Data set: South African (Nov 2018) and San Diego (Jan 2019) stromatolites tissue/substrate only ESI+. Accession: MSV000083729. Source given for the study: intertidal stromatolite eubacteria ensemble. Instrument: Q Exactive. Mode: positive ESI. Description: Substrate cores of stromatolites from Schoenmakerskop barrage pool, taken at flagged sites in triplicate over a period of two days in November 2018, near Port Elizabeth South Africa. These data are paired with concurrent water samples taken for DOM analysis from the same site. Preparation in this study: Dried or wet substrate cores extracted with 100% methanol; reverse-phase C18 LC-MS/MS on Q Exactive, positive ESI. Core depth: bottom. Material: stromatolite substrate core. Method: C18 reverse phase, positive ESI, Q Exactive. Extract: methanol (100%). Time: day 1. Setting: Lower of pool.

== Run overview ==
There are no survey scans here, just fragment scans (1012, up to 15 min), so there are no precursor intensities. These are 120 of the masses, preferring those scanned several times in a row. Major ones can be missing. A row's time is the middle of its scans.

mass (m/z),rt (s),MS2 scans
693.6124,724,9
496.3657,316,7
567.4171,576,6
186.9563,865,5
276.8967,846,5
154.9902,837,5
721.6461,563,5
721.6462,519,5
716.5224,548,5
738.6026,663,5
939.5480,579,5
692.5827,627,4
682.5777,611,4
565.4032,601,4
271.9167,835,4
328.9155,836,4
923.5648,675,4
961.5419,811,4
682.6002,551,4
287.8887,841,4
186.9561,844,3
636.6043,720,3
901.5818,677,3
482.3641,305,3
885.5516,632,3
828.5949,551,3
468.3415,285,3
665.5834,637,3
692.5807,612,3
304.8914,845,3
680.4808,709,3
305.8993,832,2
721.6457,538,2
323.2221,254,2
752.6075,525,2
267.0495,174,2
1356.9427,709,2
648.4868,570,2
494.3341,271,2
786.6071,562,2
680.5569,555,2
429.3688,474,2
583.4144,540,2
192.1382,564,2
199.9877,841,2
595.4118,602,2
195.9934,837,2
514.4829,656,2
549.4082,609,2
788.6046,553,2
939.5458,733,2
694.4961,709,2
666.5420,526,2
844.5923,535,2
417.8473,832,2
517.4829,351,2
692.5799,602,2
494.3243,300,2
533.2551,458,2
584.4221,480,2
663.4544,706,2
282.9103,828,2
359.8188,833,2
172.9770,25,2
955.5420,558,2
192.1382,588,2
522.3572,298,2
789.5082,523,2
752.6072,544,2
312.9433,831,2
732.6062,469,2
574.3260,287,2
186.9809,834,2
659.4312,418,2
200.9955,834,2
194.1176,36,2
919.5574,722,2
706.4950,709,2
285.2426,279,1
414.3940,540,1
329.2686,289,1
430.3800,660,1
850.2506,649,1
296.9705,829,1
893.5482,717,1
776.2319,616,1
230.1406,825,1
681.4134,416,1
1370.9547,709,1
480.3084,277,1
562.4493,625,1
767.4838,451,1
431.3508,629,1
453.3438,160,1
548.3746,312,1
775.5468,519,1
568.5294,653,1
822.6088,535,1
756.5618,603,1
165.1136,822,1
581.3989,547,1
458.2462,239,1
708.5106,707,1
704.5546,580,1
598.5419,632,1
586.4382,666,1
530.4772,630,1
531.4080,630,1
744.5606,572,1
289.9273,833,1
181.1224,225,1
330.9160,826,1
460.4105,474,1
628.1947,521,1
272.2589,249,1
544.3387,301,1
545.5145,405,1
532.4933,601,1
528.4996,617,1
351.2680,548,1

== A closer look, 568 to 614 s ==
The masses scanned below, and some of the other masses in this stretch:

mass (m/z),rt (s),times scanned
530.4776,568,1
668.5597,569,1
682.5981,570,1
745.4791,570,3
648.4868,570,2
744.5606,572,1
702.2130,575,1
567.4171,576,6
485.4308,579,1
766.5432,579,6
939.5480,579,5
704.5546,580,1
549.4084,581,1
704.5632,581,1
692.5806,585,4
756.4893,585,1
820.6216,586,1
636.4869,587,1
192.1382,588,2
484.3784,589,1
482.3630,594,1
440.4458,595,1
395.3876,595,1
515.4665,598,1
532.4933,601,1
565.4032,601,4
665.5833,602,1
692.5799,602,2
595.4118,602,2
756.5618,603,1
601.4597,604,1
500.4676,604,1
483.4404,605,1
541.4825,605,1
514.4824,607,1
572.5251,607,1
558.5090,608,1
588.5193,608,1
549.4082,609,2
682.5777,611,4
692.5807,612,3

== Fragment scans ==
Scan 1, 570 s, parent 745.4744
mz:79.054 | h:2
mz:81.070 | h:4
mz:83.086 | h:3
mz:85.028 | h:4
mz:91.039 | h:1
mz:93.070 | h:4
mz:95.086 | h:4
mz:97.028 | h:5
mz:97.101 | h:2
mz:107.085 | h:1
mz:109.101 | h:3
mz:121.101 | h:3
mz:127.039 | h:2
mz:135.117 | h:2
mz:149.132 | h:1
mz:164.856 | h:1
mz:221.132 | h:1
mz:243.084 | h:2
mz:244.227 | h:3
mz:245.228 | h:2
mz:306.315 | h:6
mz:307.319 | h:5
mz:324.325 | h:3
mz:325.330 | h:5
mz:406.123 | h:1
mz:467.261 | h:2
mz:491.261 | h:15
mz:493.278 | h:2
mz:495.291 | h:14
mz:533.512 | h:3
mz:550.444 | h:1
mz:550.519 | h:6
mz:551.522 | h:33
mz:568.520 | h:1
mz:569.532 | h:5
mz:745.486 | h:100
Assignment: By mass alone: 97.028 C5H5O2+, 95.086 C7H11+, 93.070 C7H9+, 85.028 C4H5O2+, 81.070 C6H9+. No confident formula. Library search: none.

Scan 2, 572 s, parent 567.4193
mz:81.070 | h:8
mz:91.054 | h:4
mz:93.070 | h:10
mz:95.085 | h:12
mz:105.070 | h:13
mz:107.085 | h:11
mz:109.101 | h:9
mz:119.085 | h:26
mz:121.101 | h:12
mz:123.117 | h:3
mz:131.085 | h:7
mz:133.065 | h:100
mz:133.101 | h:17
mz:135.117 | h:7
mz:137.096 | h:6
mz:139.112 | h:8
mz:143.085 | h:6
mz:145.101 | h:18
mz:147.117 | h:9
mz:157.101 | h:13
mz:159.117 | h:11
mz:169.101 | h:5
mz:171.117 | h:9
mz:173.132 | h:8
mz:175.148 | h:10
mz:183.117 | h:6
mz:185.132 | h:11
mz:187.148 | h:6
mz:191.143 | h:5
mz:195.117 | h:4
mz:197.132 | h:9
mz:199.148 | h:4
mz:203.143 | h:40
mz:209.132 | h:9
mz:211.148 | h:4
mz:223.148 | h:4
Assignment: Fragment formulas: 203.143 C14H19O+, 133.065 C9H9O+. Likely formula C40H54O2 ([M+H]+, ion C40H55O2+). Estimated probability 0.94.
Structure candidates for C40H54O2 [M+H]+, most likely first:
  17% 3'-Hydroxyechinenone, CC(C=CC=C(C)C=CC1=C(C)CC(O)CC1(C)C)=CC=CC=C(C)C=CC=C(C)C=CC1=C(C)C(=O)CCC1(C)C
  10% 4'-hydroxyechinenone, CC(C=CC=C(C)C=CC1=C(C)C(=O)CCC1(C)C)=CC=CC=C(C)C=CC=C(C)C=CC1=C(C)C(O)CCC1(C)C
  4% CC(C=CC=C(C)C=CC1=C(C)C(=O)CCC1(C)C)=CC=CC=C(C)C=CC=C(C)C=CC1=C(C)CCC(O)C1(C)C
  69% none of these

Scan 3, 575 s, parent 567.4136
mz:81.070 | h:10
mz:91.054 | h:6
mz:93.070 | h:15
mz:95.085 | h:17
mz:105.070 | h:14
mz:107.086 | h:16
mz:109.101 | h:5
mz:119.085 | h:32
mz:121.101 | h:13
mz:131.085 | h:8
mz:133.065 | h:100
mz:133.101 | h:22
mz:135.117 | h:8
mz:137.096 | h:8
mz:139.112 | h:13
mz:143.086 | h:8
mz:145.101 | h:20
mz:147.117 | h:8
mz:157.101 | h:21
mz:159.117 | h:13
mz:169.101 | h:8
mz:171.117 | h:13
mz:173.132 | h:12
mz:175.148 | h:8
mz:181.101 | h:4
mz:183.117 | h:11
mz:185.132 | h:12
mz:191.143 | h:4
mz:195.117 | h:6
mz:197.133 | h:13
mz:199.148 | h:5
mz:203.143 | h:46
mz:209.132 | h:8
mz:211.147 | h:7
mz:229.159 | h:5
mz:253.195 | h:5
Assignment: By mass alone: 157.101 C12H13+, 145.101 C11H13+, 133.101 C10H13+, 119.085 C9H11+, 95.085 C7H11+. Formula candidates: C28H60N2O7P+ 0.14. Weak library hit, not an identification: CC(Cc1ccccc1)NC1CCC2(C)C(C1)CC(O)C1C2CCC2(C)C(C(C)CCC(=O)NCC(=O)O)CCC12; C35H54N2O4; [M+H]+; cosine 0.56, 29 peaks.

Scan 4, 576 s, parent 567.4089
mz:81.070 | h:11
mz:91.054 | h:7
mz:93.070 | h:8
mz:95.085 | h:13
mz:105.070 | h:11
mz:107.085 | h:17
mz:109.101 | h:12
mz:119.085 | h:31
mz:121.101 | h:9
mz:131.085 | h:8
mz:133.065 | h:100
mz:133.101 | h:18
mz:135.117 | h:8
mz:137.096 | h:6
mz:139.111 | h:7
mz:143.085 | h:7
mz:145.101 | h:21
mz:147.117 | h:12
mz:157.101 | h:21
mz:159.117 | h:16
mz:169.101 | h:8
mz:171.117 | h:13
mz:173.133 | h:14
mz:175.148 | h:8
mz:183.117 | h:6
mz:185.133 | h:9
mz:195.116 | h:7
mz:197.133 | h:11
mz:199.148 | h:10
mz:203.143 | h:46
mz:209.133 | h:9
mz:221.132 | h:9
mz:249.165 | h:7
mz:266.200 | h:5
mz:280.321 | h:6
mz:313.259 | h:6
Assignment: By mass alone: 157.101 C12H13+, 145.101 C11H13+, 133.101 C10H13+, 119.085 C9H11+, 107.085 C8H11+. Formula candidates: C29H59O10+ 0.11; C33H59O5S+ 0.10. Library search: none.

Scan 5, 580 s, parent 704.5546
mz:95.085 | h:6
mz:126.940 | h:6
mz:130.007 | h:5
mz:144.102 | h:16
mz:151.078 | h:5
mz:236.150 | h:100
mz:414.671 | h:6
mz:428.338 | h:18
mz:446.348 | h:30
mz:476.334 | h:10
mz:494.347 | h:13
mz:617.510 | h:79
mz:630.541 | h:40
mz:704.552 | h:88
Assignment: By mass alone: 144.102 C7H14NO2+, 95.085 C7H11+. No confident formula. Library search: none.

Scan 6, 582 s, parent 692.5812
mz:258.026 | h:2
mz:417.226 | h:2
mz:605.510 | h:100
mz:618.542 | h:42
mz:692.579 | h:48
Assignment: Likely inorganic or metal-containing ion. Estimated probability 0.65.

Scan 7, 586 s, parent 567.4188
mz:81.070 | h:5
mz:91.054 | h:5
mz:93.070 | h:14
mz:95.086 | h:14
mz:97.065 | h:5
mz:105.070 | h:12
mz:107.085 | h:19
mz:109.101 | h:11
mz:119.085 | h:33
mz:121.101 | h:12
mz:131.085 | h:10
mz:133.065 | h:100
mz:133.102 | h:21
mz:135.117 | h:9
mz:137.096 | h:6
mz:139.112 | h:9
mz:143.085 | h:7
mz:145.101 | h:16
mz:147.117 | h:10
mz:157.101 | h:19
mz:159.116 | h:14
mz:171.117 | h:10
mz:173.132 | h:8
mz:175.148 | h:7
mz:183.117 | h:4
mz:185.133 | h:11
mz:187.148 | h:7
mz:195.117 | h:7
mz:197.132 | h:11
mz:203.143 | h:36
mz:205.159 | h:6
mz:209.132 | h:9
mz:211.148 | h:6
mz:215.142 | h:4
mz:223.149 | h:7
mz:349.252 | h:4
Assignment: Assigned product ions: 203.143 C14H19O+, 133.102 C10H13+, 133.065 C9H9O+, 119.085 C9H11+. Likely formula C40H54O2 ([M+H]+, ion C40H55O2+). Estimated probability 0.93.
Structure candidates for C40H54O2 [M+H]+, most likely first:
  17% 3'-Hydroxyechinenone, CC(C=CC=C(C)C=CC1=C(C)CC(O)CC1(C)C)=CC=CC=C(C)C=CC=C(C)C=CC1=C(C)C(=O)CCC1(C)C
  10% 4'-hydroxyechinenone, CC(C=CC=C(C)C=CC1=C(C)C(=O)CCC1(C)C)=CC=CC=C(C)C=CC=C(C)C=CC1=C(C)C(O)CCC1(C)C
  4% CC(C=CC=C(C)C=CC1=C(C)C(=O)CCC1(C)C)=CC=CC=C(C)C=CC=C(C)C=CC1=C(C)CCC(O)C1(C)C
  69% none of these

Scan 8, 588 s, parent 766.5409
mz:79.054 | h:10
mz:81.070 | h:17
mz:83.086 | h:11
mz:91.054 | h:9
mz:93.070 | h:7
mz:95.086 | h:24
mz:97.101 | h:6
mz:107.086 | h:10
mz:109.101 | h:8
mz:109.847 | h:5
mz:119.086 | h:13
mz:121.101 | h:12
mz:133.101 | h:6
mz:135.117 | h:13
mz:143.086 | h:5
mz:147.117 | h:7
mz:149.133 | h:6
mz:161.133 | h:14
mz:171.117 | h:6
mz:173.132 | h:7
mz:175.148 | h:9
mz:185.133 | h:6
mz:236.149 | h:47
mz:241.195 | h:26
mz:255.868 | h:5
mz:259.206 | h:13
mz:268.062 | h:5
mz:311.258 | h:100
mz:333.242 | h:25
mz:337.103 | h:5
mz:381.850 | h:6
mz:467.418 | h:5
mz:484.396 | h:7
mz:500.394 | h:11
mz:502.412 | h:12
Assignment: Likely formula C43H76NO8P ([M+H]+, ion C43H77NO8P+). A better scan would help confirm this. Estimated probability 0.78.

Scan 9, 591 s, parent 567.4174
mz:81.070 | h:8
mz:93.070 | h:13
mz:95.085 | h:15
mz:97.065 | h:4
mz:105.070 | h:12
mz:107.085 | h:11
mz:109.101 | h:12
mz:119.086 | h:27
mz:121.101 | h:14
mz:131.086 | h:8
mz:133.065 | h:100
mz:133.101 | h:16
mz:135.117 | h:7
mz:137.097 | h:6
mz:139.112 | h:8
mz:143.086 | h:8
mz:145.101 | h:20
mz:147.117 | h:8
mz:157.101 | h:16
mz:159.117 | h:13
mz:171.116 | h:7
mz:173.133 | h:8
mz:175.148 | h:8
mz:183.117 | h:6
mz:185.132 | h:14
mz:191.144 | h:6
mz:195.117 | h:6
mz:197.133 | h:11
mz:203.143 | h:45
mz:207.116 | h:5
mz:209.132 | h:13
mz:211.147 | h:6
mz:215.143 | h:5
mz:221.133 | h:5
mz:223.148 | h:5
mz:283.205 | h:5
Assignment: Assigned product ions: 203.143 C14H19O+, 133.065 C9H9O+. Likely formula C40H54O2 ([M+H]+, ion C40H55O2+). Estimated probability 0.94.
Structure candidates for C40H54O2 [M+H]+, most likely first:
  17% 3'-Hydroxyechinenone, CC(C=CC=C(C)C=CC1=C(C)CC(O)CC1(C)C)=CC=CC=C(C)C=CC=C(C)C=CC1=C(C)C(=O)CCC1(C)C
  10% 4'-hydroxyechinenone, CC(C=CC=C(C)C=CC1=C(C)C(=O)CCC1(C)C)=CC=CC=C(C)C=CC=C(C)C=CC1=C(C)C(O)CCC1(C)C
  4% CC(C=CC=C(C)C=CC1=C(C)C(=O)CCC1(C)C)=CC=CC=C(C)C=CC=C(C)C=CC1=C(C)CCC(O)C1(C)C
  69% none of these

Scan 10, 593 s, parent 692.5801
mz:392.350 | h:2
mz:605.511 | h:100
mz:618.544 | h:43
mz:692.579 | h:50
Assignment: Formula candidates: C42H78NO6+ 0.14. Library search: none.

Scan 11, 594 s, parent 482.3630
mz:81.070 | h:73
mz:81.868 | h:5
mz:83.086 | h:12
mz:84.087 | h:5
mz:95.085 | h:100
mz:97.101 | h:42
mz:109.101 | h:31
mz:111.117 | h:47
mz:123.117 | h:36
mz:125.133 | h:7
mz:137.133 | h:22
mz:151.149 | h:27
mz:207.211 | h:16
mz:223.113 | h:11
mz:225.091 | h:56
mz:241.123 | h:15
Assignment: Fragments: 225.091 C15H13O2+, 111.117 C8H15+, 95.085 C7H11+, 81.070 C6H9+. Likely formula C31H44O3 ([M+NH4]+, ion C31H48NO3+). Estimated probability 0.86.

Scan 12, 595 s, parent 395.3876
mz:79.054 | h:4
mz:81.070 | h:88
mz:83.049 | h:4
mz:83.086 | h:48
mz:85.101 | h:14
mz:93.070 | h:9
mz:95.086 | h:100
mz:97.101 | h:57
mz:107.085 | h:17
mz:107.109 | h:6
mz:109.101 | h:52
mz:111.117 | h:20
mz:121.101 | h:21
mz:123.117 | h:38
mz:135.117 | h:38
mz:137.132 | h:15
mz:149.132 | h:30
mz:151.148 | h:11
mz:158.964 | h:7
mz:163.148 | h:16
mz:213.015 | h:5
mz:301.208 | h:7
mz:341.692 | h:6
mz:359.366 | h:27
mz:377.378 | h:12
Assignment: Assigned product ions: 135.117 C10H15+, 109.101 C8H13+, 97.101 C7H13+, 95.086 C7H11+, 83.086 C6H11+, 81.070 C6H9+. Composition C26H51O2+; not identified further. Estimated probability 1.00.

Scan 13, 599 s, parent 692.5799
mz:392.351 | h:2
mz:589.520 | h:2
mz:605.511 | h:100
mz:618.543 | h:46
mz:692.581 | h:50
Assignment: Ion formula probably C40H79NNaO6+. Another ion of the same compound would help confirm this. Estimated probability 0.82.

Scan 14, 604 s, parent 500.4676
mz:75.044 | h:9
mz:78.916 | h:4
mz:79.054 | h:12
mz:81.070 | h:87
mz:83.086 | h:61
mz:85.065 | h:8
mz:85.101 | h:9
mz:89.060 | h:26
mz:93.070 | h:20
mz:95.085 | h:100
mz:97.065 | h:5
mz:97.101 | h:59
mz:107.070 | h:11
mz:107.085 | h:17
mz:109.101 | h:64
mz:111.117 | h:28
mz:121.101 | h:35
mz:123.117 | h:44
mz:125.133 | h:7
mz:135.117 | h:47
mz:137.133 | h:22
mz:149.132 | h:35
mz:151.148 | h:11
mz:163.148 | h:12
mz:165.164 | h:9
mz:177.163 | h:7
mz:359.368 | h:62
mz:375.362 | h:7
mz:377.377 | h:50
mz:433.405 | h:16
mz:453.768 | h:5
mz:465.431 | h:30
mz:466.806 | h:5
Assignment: Fragments: 95.085 C7H11+, 81.070 C6H9+. Likely formula C30H58O4 ([M+NH4]+, ion C30H62NO4+). Estimated probability 0.99.

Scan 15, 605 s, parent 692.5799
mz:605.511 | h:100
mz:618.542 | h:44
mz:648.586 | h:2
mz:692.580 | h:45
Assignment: Formula candidates: C40H79NNaO6+ 0.09. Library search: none.

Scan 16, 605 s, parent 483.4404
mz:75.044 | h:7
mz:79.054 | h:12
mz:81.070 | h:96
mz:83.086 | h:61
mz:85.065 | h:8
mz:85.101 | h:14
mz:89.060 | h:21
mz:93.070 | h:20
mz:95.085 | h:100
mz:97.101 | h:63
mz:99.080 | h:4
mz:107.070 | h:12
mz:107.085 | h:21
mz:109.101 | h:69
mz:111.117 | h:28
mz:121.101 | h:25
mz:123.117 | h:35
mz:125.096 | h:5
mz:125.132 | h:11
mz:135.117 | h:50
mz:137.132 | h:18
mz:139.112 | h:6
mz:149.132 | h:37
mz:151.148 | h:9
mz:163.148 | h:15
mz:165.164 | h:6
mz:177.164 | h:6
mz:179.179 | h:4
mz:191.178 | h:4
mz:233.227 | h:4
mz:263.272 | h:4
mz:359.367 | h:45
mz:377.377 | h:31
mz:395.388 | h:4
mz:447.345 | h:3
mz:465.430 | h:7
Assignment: Appears at about the same time as scan 14, and the two masses fit one molecule, C30H58O4, as [M+NH4]+ there and [M+H]+ here. The ion is then C30H59O4+.

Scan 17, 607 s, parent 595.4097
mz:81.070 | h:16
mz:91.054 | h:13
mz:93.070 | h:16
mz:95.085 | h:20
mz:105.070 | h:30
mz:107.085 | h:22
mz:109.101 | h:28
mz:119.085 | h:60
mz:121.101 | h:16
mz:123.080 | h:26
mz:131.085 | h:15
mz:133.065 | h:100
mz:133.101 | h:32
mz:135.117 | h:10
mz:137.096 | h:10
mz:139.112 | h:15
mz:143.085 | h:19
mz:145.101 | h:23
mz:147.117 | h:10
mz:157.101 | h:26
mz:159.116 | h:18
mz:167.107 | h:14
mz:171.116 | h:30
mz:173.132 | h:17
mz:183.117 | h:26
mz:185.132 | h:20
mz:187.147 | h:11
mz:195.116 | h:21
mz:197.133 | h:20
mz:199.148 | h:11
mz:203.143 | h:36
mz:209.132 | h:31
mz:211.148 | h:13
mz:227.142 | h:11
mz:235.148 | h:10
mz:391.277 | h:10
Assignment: By mass alone: 171.116 C13H15+, 133.101 C10H13+, 119.085 C9H11+, 109.101 C8H13+, 105.070 C8H9+. Formula candidates: C36H55N2O5+ 0.09. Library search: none.

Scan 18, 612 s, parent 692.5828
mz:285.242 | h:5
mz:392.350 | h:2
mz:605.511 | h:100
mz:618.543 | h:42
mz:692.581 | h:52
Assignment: Fragments: 618.543 C39H72NO4+, 605.511 C38H69O5+, 285.242 C17H33O3+. Formula only (level 4): ion C42H78NO6+; adduct uncertain.

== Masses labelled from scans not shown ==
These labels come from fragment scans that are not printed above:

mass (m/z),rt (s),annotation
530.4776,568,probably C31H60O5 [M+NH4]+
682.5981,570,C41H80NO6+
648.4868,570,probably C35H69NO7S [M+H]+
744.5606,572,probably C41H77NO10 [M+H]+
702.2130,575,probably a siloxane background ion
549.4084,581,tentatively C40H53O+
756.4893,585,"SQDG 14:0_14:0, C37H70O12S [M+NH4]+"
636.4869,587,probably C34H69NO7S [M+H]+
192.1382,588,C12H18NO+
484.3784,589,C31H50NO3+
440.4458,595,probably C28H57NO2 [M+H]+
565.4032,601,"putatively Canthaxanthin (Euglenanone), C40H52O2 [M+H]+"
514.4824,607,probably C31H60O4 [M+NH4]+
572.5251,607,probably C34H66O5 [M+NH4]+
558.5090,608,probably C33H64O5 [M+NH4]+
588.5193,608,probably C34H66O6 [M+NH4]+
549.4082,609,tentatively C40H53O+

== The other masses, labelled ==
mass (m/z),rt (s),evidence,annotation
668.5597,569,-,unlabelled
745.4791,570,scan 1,unlabelled
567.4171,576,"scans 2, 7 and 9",probably C40H54O2 [M+H]+
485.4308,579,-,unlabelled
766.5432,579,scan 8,probably C43H76NO8P [M+H]+
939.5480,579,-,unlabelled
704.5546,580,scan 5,unlabelled
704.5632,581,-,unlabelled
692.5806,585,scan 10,unlabelled
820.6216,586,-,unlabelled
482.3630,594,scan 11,probably C31H44O3 [M+NH4]+
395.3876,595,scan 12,C26H51O2+
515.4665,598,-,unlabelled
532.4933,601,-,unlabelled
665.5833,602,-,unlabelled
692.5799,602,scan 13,tentatively C40H79NNaO6+
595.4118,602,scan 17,unlabelled
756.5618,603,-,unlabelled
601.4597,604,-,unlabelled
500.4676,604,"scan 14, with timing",probably [M+NH4]+ of the molecule that gives 483.4404 (C30H58O4)
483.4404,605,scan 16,probably C30H58O4 [M+H]+
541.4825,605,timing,probably [M+H]+ of the molecule that gives 558.5090 (C33H64O5)
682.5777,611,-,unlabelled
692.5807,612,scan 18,C42H78NO6+

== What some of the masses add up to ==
- At 605 s, 2 masses probably come from one molecule, C30H58O4: 483.4404 [M+H]+ and 500.4676 [M+NH4]+.
- At 608 s, 2 masses probably come from one molecule, C33H64O5: 558.5090 [M+NH4]+ and 541.4825 [M+H]+.